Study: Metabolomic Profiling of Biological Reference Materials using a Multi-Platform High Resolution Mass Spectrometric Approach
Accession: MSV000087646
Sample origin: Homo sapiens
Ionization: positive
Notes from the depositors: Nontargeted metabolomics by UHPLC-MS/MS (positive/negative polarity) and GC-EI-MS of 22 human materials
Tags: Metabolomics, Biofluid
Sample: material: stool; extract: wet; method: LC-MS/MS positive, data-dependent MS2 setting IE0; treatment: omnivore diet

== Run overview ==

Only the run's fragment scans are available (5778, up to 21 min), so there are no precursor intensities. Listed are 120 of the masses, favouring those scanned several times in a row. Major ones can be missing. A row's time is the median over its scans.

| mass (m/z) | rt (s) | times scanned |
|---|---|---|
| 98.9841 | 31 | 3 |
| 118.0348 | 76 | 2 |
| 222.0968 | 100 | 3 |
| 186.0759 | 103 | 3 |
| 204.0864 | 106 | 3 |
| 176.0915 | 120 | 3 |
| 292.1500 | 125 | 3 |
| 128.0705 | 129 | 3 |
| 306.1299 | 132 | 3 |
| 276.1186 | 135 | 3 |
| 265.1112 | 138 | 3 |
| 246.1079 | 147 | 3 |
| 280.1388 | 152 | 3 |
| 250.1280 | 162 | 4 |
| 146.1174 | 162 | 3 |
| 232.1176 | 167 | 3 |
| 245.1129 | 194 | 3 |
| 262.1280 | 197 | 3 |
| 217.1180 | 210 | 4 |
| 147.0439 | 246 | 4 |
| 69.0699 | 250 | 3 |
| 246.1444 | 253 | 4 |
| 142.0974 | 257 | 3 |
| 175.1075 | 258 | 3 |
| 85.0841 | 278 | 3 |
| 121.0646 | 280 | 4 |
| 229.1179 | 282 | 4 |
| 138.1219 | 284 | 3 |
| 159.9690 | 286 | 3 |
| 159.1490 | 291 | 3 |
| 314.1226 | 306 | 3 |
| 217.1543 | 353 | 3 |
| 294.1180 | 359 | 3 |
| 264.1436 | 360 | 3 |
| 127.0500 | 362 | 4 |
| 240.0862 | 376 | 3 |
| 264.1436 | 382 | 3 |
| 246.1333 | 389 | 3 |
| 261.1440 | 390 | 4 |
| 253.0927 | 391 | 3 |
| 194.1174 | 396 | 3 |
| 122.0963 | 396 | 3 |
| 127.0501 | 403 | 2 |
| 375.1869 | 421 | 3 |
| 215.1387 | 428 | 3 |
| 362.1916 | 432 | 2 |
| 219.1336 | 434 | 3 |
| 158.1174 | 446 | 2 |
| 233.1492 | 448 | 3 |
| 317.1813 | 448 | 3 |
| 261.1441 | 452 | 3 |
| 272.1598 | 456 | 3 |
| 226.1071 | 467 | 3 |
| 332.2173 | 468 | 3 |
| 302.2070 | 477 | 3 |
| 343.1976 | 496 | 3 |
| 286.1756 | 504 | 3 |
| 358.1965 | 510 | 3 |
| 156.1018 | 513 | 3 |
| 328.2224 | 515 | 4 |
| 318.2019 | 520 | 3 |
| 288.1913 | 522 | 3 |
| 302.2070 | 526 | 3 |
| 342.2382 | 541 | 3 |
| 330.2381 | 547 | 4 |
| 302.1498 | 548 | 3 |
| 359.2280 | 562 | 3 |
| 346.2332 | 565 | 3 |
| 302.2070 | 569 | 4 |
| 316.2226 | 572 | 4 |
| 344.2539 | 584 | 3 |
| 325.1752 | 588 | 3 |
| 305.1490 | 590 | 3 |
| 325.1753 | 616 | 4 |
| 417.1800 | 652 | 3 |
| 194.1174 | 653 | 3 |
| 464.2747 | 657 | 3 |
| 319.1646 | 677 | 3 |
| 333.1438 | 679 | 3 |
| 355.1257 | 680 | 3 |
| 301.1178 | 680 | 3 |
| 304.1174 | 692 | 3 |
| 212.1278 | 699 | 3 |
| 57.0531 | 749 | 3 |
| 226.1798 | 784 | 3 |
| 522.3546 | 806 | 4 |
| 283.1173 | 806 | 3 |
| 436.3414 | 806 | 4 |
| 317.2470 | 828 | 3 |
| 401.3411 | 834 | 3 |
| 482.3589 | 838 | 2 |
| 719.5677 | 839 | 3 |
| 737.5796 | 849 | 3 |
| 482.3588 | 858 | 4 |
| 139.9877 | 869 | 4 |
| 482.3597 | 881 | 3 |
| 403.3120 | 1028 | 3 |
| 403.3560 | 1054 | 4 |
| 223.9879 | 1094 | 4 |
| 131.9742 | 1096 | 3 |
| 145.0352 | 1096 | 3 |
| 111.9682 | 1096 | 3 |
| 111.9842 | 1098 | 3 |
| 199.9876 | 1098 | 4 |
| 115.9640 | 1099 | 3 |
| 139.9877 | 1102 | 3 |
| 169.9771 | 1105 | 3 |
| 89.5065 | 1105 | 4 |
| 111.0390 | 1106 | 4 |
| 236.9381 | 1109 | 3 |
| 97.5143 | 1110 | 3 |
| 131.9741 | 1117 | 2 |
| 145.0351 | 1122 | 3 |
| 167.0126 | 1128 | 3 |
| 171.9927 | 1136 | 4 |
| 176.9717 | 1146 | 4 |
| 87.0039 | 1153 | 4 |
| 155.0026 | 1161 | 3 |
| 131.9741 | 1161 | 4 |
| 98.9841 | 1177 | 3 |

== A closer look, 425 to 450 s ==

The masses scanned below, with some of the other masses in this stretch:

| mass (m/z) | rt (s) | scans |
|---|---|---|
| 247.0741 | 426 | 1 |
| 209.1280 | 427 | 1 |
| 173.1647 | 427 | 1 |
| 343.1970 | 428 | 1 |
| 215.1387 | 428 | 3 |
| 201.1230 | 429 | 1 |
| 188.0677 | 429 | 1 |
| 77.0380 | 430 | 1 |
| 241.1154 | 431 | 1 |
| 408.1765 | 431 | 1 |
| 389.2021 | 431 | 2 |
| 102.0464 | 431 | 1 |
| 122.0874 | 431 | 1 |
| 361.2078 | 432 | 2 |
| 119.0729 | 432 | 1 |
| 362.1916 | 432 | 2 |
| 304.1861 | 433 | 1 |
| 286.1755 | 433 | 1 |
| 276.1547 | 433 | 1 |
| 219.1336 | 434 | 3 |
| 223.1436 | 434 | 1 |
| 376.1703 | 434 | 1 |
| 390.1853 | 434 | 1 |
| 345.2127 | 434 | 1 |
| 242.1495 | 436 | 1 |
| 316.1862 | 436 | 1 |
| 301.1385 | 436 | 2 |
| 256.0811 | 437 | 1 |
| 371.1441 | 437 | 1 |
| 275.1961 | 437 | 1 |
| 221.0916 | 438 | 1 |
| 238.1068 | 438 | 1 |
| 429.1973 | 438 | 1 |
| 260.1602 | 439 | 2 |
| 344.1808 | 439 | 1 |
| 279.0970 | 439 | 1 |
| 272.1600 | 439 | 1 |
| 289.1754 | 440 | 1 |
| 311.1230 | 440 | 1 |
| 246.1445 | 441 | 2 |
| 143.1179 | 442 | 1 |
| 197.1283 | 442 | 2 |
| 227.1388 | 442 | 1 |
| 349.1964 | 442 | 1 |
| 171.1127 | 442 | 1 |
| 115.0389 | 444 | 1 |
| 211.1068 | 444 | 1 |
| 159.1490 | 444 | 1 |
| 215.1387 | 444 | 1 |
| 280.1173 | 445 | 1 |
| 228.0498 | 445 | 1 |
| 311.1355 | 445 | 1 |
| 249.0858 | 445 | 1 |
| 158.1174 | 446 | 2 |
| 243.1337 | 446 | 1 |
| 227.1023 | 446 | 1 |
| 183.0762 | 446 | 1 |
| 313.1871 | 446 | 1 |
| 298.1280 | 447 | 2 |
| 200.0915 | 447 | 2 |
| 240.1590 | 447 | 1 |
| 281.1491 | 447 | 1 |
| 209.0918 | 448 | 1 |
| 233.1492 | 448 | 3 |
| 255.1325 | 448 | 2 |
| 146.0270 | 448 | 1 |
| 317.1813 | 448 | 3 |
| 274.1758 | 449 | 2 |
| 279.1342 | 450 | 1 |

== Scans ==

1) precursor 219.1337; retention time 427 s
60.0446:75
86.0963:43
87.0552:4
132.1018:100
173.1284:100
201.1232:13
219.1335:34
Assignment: C9H18N2O4, seen as [M+H]+. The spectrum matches Serylleucine, N(C(=O)C(N)CO)C(CC(C)C)C(=O)O (MSI level 2). Isomers are not excluded.
Assigned peaks: 60.0446 C2H6NO+; 86.0963 C5H12N+; 87.0552 C3H7N2O+; 132.1018 C6H14NO2+ loss of C3H5NO2; 173.1284 C8H17N2O2+ loss of CH2O2; 201.1232 C9H17N2O3+ loss of H2O; 219.1335 C9H19N2O4+ (precursor)

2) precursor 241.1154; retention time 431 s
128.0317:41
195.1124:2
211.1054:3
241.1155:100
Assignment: Comes out with scan 1, and together they fit one molecule, C9H18N2O4, as [M+H]+ there and [M+Na]+ here. That would make the ion C9H18N2NaO4+.
Candidates for C9H18N2O4 [M+Na]+, with the chance of each: Serylleucine, CC(C)CC(NC(=O)C(N)CO)C(=O)O: 4%; Ser-Ile, CCC(C)C(NC(=O)C(N)CO)C(=O)O: 3%; CCC(C)C(N)C(=O)OC(=O)C(N)CO: 3%; other: 90%
Assigned peaks: 128.0317 C3H7NNaO3+; 211.1054 C8H16N2NaO3+ loss of CH2O; 241.1155 C9H18N2NaO4+ (precursor)

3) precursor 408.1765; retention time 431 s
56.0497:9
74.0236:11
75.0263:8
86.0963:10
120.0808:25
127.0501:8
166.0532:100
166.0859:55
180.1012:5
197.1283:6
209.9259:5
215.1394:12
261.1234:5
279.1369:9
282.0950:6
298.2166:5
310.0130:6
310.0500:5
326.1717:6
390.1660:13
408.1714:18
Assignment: Precursor loses H2O to 390.1660. By mass alone: 127.0501 C5H7N2O2+, 120.0808 C8H10N+, 86.0963 C5H12N+, 74.0236 C2H4NO2+, 56.0497 C3H6N+. Commonly read as 120.0808 (phenylalanine immonium), though other structures fit.

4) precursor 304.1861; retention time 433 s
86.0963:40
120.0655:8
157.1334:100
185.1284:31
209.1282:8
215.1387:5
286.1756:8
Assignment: Likely formula C13H25N3O5 ([M+H]+, ion C13H26N3O5+). (p = 0.98). Likely class: Polypeptides.
Assigned peaks: 86.0963 C5H12N+; 120.0655 C4H10NO3+; 157.1334 C8H17N2O+; 185.1284 C9H17N2O2+; 209.1282 C11H17N2O2+; 215.1387 C10H19N2O3+ loss of C3H7NO2; 286.1756 C13H24N3O4+ loss of H2O

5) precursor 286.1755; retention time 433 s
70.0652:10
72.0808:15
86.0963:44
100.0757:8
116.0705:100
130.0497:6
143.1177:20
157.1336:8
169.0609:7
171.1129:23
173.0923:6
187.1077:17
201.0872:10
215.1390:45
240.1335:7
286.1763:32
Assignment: Likely formula C13H23N3O4 ([M+H]+, ion C13H24N3O4+). (p = 0.99).
Candidates for C13H23N3O4 [M+H]+, with the chance of each: CC(C)CC(N)C(=O)NCC(=O)N1CCCC1C(=O)O: 7%; Ala-Val-Pro, CC(N)C(=O)NC(C(=O)N1CCCC1C(=O)O)C(C)C: 5%; other: 88%
Assigned peaks: 70.0652 C4H8N+; 72.0808 C4H10N+; 86.0963 C5H12N+; 100.0757 C5H10NO+; 116.0705 C5H10NO2+; 130.0497 C5H8NO3+; 143.1177 C7H15N2O+; 157.1336 C8H17N2O+; 169.0609 C7H9N2O3+; 171.1129 C8H15N2O2+; 173.0923 C7H13N2O3+; 187.1077 C8H15N2O3+ loss of C5H9NO; 201.0872 C8H13N2O4+ loss of C5H11N; 215.1390 C10H19N2O3+ loss of C3H5NO; 240.1335 C11H18N3O3+ loss of C2H6O; 286.1763 C13H24N3O4+ (precursor)

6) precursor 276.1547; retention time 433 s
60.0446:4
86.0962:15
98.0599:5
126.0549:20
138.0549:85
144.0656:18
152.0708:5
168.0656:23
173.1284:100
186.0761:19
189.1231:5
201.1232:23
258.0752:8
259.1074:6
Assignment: Likely formula C11H21N3O5 ([M+H]+, ion C11H22N3O5+). (p = 0.96).
Assigned peaks: 60.0446 C2H6NO+; 86.0962 C5H12N+; 98.0599 C5H8NO+; 126.0549 C6H8NO2+; 138.0549 C7H8NO2+; 144.0656 C6H10NO3+; 152.0708 C8H10NO2+; 168.0656 C8H10NO3+; 173.1284 C8H17N2O2+; 186.0761 C8H12NO4+ loss of C3H10N2O; 189.1231 C8H17N2O3+ loss of C3H5NO2; 201.1232 C9H17N2O3+ loss of C2H5NO2

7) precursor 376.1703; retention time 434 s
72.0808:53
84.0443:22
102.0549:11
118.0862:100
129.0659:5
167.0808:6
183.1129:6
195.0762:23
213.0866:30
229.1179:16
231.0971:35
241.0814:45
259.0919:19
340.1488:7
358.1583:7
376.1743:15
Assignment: [M+H]+ of C15H25N3O8; a weak lead is Glu-Glu-Val, CC(C)C(NC(=O)C(CCC(=O)O)NC(=O)C(N)CCC(=O)O)C(=O)O or something close to it. (p = 0.58). Likely class: Polypeptides.
Assigned peaks: 72.0808 C4H10N+; 84.0443 C4H6NO+; 102.0549 C4H8NO2+; 118.0862 C5H12NO2+; 129.0659 C5H9N2O2+; 167.0808 C8H11N2O2+; 183.1129 C9H15N2O2+; 195.0762 C9H11N2O3+; 213.0866 C9H13N2O4+; 229.1179 C10H17N2O4+; 231.0971 C9H15N2O5+; 241.0814 C10H13N2O5+; 259.0919 C10H15N2O6+; 376.1743 C15H26N3O8+ (precursor)

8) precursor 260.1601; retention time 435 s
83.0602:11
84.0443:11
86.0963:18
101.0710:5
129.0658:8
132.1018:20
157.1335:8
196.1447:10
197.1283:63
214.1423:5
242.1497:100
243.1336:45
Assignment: Likely formula C11H21N3O4 ([M+H]+, ion C11H22N3O4+). (p = 0.98). Likely class: Carboxylic acids and derivatives.
Candidates for C11H21N3O4 [M+H]+, with the chance of each: Gln-Ile, CCC(C)C(NC(=O)C(N)CCC(N)=O)C(=O)O: 10%; Gln-Leu, CC(C)CC(NC(=O)C(N)CCC(N)=O)C(=O)O: 6%; other: 84%
Assigned peaks: 83.0602 C4H7N2+; 84.0443 C4H6NO+; 86.0963 C5H12N+; 101.0710 C4H9N2O+; 129.0658 C5H9N2O2+; 132.1018 C6H14NO2+; 157.1335 C8H17N2O+; 196.1447 C10H18N3O+ loss of CH2O2 + H2O; 197.1283 C10H17N2O2+ loss of CH5NO2; 242.1497 C11H20N3O3+ loss of H2O; 243.1336 C11H19N2O4+ loss of NH3

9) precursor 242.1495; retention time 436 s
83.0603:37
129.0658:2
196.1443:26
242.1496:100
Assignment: Comes out with scan 8, and together they fit one molecule, C11H21N3O4, as [M+H]+ there and [M+H-H2O]+ here. That would make the ion C11H20N3O3+.
Assigned peaks: 83.0603 C4H7N2+; 129.0658 C5H9N2O2+; 196.1443 C10H18N3O+ loss of CH2O2; 242.1496 C11H20N3O3+ (precursor)

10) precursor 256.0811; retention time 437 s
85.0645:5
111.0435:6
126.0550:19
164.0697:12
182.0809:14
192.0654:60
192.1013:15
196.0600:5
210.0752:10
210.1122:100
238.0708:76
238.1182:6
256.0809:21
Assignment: Likely formula C11H13NO6 ([M+H]+, ion C11H14NO6+). (p = 0.89).
Candidates for C11H13NO6 [M+H]+, with the chance of each: 2-(3,4-dimethyl-2,5-dioxopyrrol-1-yl)pentanedioic acid, CC1=C(C)C(=O)N(C(CCC(=O)O)C(=O)O)C1=O: 10%; other: 90%
Assigned peaks: 85.0645 C5H9O+; 111.0435 C6H7O2+; 126.0550 C6H8NO2+; 164.0697 C9H10NO2+ loss of C2H4O4; 182.0809 C9H12NO3+ loss of C2H2O3; 192.0654 C10H10NO3+ loss of CH2O2 + H2O; 196.0600 C9H10NO4+ loss of C2H4O2; 210.0752 C10H12NO4+ loss of CH2O2; 238.0708 C11H12NO5+ loss of H2O; 256.0809 C11H14NO6+ (precursor)

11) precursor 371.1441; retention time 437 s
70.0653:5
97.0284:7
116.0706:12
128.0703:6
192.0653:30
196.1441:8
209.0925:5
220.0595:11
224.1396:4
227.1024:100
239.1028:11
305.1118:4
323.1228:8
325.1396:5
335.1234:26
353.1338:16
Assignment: Best ion formula, uncertain: C16H23N2O8+. (p = 0.65).
Assigned peaks: 70.0653 C4H8N+; 97.0284 C5H5O2+; 116.0706 C5H10NO2+; 128.0703 C6H10NO2+; 192.0653 C10H10NO3+; 209.0925 C10H13N2O3+; 220.0595 C11H10NO4+; 227.1024 C10H15N2O4+; 239.1028 C11H15N2O4+; 323.1228 C15H19N2O6+ loss of CH4O2; 325.1396 C15H21N2O6+ loss of CH2O2; 335.1234 C16H19N2O6+ loss of 2 H2O; 353.1338 C16H21N2O7+ loss of H2O

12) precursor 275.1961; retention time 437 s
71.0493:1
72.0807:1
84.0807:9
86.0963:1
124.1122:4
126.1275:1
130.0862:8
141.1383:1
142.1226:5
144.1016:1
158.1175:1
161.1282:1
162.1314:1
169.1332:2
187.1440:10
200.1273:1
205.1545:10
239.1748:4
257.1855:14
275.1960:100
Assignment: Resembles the [M+H]+ spectrum of a known compound (CC(=O)NC(CCCCNC(C)CO)C(=O)O, m/z 247.1652); the precursor differs by +C2H4. Formula C13H26N2O4, [M+H]+. The scaffold is a hypothesis.
Assigned peaks: 84.0807 C5H10N+; 86.0963 C5H12N+; 124.1122 C8H14N+; 126.1275 C8H16N+; 130.0862 C6H12NO2+; 141.1383 C8H17N2+; 142.1226 C8H16NO+; 158.1175 C8H16NO2+; 169.1332 C9H17N2O+; 187.1440 C9H19N2O2+ loss of C4H8O2; 200.1273 C10H18NO3+ loss of C3H9NO; 205.1545 C9H21N2O3+ loss of C4H6O; 239.1748 C13H23N2O2+ loss of 2 H2O; 257.1855 C13H25N2O3+ loss of H2O; 275.1960 C13H27N2O4+ (precursor)

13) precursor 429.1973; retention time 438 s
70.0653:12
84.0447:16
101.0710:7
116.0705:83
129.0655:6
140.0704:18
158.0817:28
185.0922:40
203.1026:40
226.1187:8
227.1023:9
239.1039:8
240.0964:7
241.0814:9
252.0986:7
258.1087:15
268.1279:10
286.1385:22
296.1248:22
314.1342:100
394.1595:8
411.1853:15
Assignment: Likely formula C18H28N4O8 ([M+H]+, ion C18H29N4O8+). (p = 0.99). Likely class: Carboxylic acids and derivatives.
Assigned peaks: 70.0653 C4H8N+; 84.0447 C4H6NO+; 101.0710 C4H9N2O+; 116.0705 C5H10NO2+; 129.0655 C5H9N2O2+; 140.0704 C7H10NO2+; 158.0817 C7H12NO3+; 185.0922 C8H13N2O3+; 203.1026 C8H15N2O4+; 226.1187 C10H16N3O3+; 227.1023 C10H15N2O4+; 241.0814 C10H13N2O5+; 252.0986 C11H14N3O4+; 258.1087 C10H16N3O5+; 286.1385 C12H20N3O5+; 296.1248 C13H18N3O5+; 314.1342 C13H20N3O6+; 394.1595 C18H24N3O7+ loss of H2O + NH3

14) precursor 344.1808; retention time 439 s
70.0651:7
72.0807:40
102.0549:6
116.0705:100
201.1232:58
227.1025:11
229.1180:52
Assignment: Likely formula C15H25N3O6 ([M+H]+, ion C15H26N3O6+). (p = 0.99). Likely class: Carboxylic acids and derivatives.
Candidates for C15H25N3O6 [M+H]+, with the chance of each: Val-Glu-Pro, CC(C)C(N)C(=O)NC(CCC(=O)O)C(=O)N1CCCC1C(=O)O: 38%; Glu-Val-Pro, CC(C)C(NC(=O)C(N)CCC(=O)O)C(=O)N1CCCC1C(=O)O: 11%; other: 51%
Assigned peaks: 70.0651 C4H8N+; 72.0807 C4H10N+; 102.0549 C4H8NO2+; 116.0705 C5H10NO2+; 201.1232 C9H17N2O3+; 227.1025 C10H15N2O4+; 229.1180 C10H17N2O4+

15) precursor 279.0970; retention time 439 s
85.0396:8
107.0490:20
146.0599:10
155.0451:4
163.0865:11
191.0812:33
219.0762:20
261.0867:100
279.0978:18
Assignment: Likely formula C13H14N2O5 ([M+H]+, ion C13H15N2O5+). (p = 0.99). Likely class: Carboxylic acids and derivatives.
Candidates for C13H14N2O5 [M+H]+, with the chance of each: O=C(O)CC1NC(=O)C(Cc2ccc(O)cc2)NC1=O (in silico): 19%; other: 81%
Assigned peaks: 85.0396 C3H5N2O+; 107.0490 C7H7O+; 146.0599 C9H8NO+; 155.0451 C6H7N2O3+; 163.0865 C9H11N2O+; 191.0812 C10H11N2O2+ loss of C3H4O3; 219.0762 C11H11N2O3+ loss of C2H4O2; 261.0867 C13H13N2O4+ loss of H2O; 279.0978 C13H15N2O5+ (precursor)

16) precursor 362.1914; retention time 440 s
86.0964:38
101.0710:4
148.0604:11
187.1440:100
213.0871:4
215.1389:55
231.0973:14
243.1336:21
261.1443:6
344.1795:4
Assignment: Likely formula C15H27N3O7 ([M+H]+, ion C15H28N3O7+). (p = 0.96).
Candidates for C15H27N3O7 [M+H]+, with the chance of each: Leu-Thr-Glu, CC(C)CC(N)C(=O)NC(C(=O)NC(CCC(=O)O)C(=O)O)C(C)O: 12%; Ile-Thr-Glu, CCC(C)C(N)C(=O)NC(C(=O)NC(CCC(=O)O)C(=O)O)C(C)O: 9%; other: 79%
Assigned peaks: 86.0964 C5H12N+; 101.0710 C4H9N2O+; 148.0604 C5H10NO4+; 187.1440 C9H19N2O2+; 213.0871 C9H13N2O4+; 215.1389 C10H19N2O3+; 231.0973 C9H15N2O5+; 243.1336 C11H19N2O4+; 261.1443 C11H21N2O5+

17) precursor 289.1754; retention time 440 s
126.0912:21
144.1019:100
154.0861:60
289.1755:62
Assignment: Likely formula C13H24N2O5 ([M+H]+, ion C13H25N2O5+). (p = 0.94). Likely class: Carboxylic acids and derivatives.
Assigned peaks: 126.0912 C7H12NO+; 144.1019 C7H14NO2+; 154.0861 C8H12NO2+; 289.1755 C13H25N2O5+ (precursor)

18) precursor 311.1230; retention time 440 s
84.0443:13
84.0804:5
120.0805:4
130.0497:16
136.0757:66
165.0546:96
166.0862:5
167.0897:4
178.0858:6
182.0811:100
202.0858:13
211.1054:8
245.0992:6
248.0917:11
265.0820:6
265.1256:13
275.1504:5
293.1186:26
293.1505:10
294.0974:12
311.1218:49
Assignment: Level 3: C14H18N2O6 | [M+H]+ | Glutamyltyrosine or isomer | C(O)(CCC(N)C(=O)O)=NC(Cc1ccc(O)cc1)C(=O)O. Belongs to Carboxylic acids and derivatives.
Assigned peaks: 84.0443 C4H6NO+; 130.0497 C5H8NO3+; 136.0757 C8H10NO+; 165.0546 C9H9O3+; 182.0811 C9H12NO3+; 202.0858 C12H12NO2+; 248.0917 C13H14NO4+ loss of CH5NO2; 294.0974 C14H16NO6+ loss of NH3; 311.1218 C14H19N2O6+ (precursor)

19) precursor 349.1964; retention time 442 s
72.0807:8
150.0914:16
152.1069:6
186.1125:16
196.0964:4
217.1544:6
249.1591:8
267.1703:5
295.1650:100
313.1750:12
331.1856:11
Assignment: Best ion formula, uncertain: C15H29N2O7+. (p = 0.66).
Assigned peaks: 72.0807 C4H10N+; 150.0914 C9H12NO+; 152.1069 C9H14NO+; 186.1125 C9H16NO3+; 217.1544 C10H21N2O3+; 249.1591 C14H21N2O2+; 267.1703 C14H23N2O3+; 295.1650 C15H23N2O4+ loss of 3 H2O; 313.1750 C15H25N2O5+ loss of 2 H2O; 331.1856 C15H27N2O6+ loss of H2O

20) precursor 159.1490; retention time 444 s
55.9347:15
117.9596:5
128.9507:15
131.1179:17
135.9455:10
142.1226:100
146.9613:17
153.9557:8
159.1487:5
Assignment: Likely formula C8H18N2O ([M+H]+, ion C8H19N2O+). (p = 0.95).
Candidates for C8H18N2O [M+H]+, with the chance of each: putrescine-C4:0, CCCC(=O)NCCCCN: 20%; N-(3-aminopropyl)pentanamide, CCCCC(=O)NCCCN (in silico): 9%; other: 71%
Assigned peaks: 131.1179 C6H15N2O+ loss of C2H4; 142.1226 C8H16NO+ loss of NH3; 159.1487 C8H19N2O+ (precursor)

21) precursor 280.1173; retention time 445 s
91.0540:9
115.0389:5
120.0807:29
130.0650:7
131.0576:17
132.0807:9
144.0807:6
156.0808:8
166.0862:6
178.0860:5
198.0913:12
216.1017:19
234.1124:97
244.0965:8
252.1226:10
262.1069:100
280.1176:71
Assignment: Ion formula C14H18NO5+; adduct and structure open. (p = 0.99).
Assigned peaks: 91.0540 C7H7+; 115.0389 C5H7O3+; 120.0807 C8H10N+; 130.0650 C9H8N+; 132.0807 C9H10N+; 144.0807 C10H10N+; 156.0808 C11H10N+; 166.0862 C9H12NO2+; 178.0860 C10H12NO2+; 198.0913 C13H12NO+; 216.1017 C13H14NO2+ loss of CH2O2 + H2O; 234.1124 C13H16NO3+ loss of CH2O2; 244.0965 C14H14NO3+ loss of 2 H2O; 252.1226 C13H18NO4+ loss of CO; 262.1069 C14H16NO4+ loss of H2O; 280.1176 C14H18NO5+ (precursor)

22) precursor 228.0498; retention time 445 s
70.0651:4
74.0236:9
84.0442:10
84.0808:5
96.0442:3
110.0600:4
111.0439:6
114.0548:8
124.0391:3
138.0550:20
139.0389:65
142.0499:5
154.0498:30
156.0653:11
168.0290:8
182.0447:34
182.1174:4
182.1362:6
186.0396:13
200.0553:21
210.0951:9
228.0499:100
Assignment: Likely formula C9H9NO6 ([M+H]+, ion C9H10NO6+). (p = 0.72).
Assigned peaks: 74.0236 C2H4NO2+; 84.0442 C4H6NO+; 96.0442 C5H6NO+; 110.0600 C6H8NO+; 111.0439 C6H7O2+; 114.0548 C5H8NO2+; 124.0391 C6H6NO2+; 138.0550 C7H8NO2+ loss of C2H2O4; 139.0389 C7H7O3+ loss of C2H3NO3; 142.0499 C6H8NO3+ loss of C3H2O3; 154.0498 C7H8NO3+ loss of C2H2O3; 156.0653 C7H10NO3+ loss of C2O3; 168.0290 C7H6NO4+ loss of C2H4O2; 182.0447 C8H8NO4+ loss of CH2O2; 186.0396 C7H8NO5+ loss of C2H2O; 200.0553 C8H10NO5+ loss of CO; 228.0499 C9H10NO6+ (precursor)

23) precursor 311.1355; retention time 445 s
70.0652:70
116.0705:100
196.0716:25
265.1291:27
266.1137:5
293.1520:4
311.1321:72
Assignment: Precursor loses CH2O2 to 265.1291. By mass alone: 116.0705 C5H10NO2+, 70.0652 C4H8N+. Commonly read as 70.0652 (proline immonium), though other structures fit. Ranked ion formulas (unconfirmed): C13H19N4O5+, score 0.21.

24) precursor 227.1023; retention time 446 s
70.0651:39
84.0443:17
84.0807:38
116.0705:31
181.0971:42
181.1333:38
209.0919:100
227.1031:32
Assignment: Likely formula C10H14N2O4 ([M+H]+, ion C10H15N2O4+). (p = 0.94). Likely class: Carboxylic acids and derivatives.
Assigned peaks: 70.0651 C4H8N+; 84.0443 C4H6NO+; 84.0807 C5H10N+; 116.0705 C5H10NO2+; 181.0971 C9H13N2O2+ loss of CH2O2; 209.0919 C10H13N2O3+ loss of H2O; 227.1031 C10H15N2O4+ (precursor)

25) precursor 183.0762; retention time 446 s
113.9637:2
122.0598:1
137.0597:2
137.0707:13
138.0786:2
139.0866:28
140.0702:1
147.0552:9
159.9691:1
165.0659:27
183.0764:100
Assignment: Ion formula C8H11N2O3+; adduct and structure open. (p = 0.99).
Assigned peaks: 122.0598 C7H8NO+ loss of CH3NO2; 137.0707 C7H9N2O+ loss of CH2O2; 139.0866 C7H11N2O+ loss of CO2; 140.0702 C7H10NO2+ loss of HNCO; 147.0552 C8H7N2O+ loss of 2 H2O; 165.0659 C8H9N2O2+ loss of H2O; 183.0764 C8H11N2O3+ (precursor)

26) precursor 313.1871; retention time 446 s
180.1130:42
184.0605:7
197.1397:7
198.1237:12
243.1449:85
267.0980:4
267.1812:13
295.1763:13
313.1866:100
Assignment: Likely formula C14H24N4O4 ([M+H]+, ion C14H25N4O4+). (p = 0.73). Likely class: Carboxylic acids and derivatives.
Assigned peaks: 180.1130 C9H14N3O+; 184.0605 C8H10NO4+; 197.1397 C9H17N4O+; 198.1237 C9H16N3O2+; 243.1449 C10H19N4O3+ loss of C4H6O; 267.1812 C13H23N4O2+ loss of CH2O2; 295.1763 C14H23N4O3+ loss of H2O; 313.1866 C14H25N4O4+ (precursor)

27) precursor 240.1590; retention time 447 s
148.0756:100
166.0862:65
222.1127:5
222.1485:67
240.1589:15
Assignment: C13H21NO3, seen as [M+H]+; assigned to Salbutamol, CC(C)(C)NCC(O)c1ccc(O)c(CO)c1. (p = 0.92). Likely class: Benzene and substituted derivatives.
Candidates for C13H21NO3 [M+H]+, with the chance of each: Salbutamol, CC(C)(C)NCC(O)c1ccc(O)c(CO)c1: 92%; other: 8%
Assigned peaks: 166.0862 C9H12NO2+ loss of C4H10O; 222.1485 C13H20NO2+ loss of H2O; 240.1589 C13H22NO3+ (precursor)

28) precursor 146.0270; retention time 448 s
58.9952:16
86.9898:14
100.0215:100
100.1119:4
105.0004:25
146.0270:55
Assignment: Likely formula C5H7NO2S ([M+H]+, ion C5H8NO2S+). (p = 0.95).
Assigned peaks: 58.9952 C2H3S+ loss of C3H5NO2; 86.9898 C3H3OS+ loss of C2H5NO; 100.0215 C4H6NS+ loss of CH2O2; 105.0004 C3H5O2S+ loss of C2H3N; 146.0270 C5H8NO2S+ (precursor)

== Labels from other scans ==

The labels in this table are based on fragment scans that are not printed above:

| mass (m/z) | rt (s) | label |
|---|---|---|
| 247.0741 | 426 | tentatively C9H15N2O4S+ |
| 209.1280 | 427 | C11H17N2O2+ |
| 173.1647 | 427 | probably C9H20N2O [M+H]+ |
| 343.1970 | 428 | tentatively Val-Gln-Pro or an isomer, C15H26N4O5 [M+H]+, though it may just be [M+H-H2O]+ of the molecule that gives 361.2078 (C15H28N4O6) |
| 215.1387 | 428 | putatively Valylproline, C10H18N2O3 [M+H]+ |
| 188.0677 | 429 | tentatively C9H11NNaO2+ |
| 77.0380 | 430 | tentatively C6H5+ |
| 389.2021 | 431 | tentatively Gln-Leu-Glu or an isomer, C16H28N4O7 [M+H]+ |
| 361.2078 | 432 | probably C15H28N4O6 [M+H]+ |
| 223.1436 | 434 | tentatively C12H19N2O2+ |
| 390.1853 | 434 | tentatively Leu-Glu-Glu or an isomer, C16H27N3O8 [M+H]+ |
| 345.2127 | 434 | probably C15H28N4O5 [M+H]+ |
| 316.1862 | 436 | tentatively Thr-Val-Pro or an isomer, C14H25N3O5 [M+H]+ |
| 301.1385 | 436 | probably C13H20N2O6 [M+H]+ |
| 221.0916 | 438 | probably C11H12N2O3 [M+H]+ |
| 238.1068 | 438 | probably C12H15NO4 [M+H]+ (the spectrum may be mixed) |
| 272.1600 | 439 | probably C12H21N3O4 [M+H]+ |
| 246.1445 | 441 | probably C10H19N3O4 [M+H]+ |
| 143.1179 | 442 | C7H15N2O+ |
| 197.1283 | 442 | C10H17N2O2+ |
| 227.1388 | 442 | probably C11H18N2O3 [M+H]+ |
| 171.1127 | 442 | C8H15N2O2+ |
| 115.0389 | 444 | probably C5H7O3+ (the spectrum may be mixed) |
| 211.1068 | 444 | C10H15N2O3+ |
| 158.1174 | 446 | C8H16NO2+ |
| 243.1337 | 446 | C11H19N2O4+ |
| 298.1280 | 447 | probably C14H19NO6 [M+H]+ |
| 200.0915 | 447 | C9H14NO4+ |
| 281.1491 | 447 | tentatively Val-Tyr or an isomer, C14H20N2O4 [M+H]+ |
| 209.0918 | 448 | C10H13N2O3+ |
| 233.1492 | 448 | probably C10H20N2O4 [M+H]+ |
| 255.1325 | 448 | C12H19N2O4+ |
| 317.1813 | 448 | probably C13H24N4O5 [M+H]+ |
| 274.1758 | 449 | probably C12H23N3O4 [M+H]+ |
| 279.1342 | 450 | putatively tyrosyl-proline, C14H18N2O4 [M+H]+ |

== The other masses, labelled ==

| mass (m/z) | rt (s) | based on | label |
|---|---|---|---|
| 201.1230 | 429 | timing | probably [M+H-H2O]+ of the molecule that gives 219.1336 (putatively Serylleucine or an isomer) |
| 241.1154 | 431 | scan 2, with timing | probably [M+Na]+ of the molecule that gives 219.1336 (putatively Serylleucine or an isomer) |
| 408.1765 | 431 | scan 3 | not assigned |
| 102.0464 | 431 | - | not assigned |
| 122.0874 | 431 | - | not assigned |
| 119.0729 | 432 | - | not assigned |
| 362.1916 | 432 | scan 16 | probably C15H27N3O7 [M+H]+ |
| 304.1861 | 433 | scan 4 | probably C13H25N3O5 [M+H]+ |
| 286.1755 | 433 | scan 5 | probably C13H23N3O4 [M+H]+ |
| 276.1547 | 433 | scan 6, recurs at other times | probably C11H21N3O5 [M+H]+ (perhaps background, or a peak's tail) |
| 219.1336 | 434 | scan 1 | putatively Serylleucine or an isomer, C9H18N2O4 [M+H]+ |
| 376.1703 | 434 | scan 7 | tentatively Glu-Glu-Val or an isomer, C15H25N3O8 [M+H]+ |
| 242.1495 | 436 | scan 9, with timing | probably [M+H-H2O]+ of the molecule that gives 260.1602 (C11H21N3O4) |
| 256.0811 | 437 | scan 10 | probably C11H13NO6 [M+H]+ |
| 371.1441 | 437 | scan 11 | tentatively C16H23N2O8+ |
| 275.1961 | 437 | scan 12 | probably C13H26N2O4 [M+H]+ |
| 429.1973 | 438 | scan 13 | probably C18H28N4O8 [M+H]+ |
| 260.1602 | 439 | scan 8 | probably C11H21N3O4 [M+H]+ |
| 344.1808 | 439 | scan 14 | probably C15H25N3O6 [M+H]+ |
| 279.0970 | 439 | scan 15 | probably C13H14N2O5 [M+H]+ |
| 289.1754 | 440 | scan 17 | probably C13H24N2O5 [M+H]+ |
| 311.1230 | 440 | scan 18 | tentatively Glutamyltyrosine or an isomer, C14H18N2O6 [M+H]+ |
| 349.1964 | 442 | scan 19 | tentatively C15H29N2O7+ |
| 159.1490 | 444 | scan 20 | probably C8H18N2O [M+H]+ |
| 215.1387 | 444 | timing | probably [M+H-H2O]+ of the molecule that gives 233.1492 (C10H20N2O4) |
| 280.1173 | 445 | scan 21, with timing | probably [M+H-H2O]+ of the molecule that gives 298.1280 (C14H19NO6) |
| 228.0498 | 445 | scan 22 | probably C9H9NO6 [M+H]+ |
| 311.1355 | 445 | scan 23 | not assigned |
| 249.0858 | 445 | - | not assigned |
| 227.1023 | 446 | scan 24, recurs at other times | probably C10H14N2O4 [M+H]+ (perhaps background, or a peak's tail) |
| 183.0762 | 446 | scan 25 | C8H11N2O3+ |
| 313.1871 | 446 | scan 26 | probably C14H24N4O4 [M+H]+ |
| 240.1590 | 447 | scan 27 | Salbutamol, C13H21NO3 [M+H]+ |
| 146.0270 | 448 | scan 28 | probably C5H7NO2S [M+H]+ |

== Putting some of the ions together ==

- At 434 s, 3 masses probably come from one molecule, putatively Serylleucine or an isomer (C9H18N2O4): 219.1336 [M+H]+, 241.1154 [M+Na]+ and 201.1230 [M+H-H2O]+.
- At 439 s, 2 masses probably come from one molecule, C11H21N3O4: 260.1602 [M+H]+ and 242.1495 [M+H-H2O]+.
- At 447 s, 2 masses probably come from one molecule, C14H19NO6: 298.1280 [M+H]+ and 280.1173 [M+H-H2O]+.
- At 448 s, 2 masses probably come from one molecule, C10H20N2O4: 233.1492 [M+H]+ and 215.1387 [M+H-H2O]+.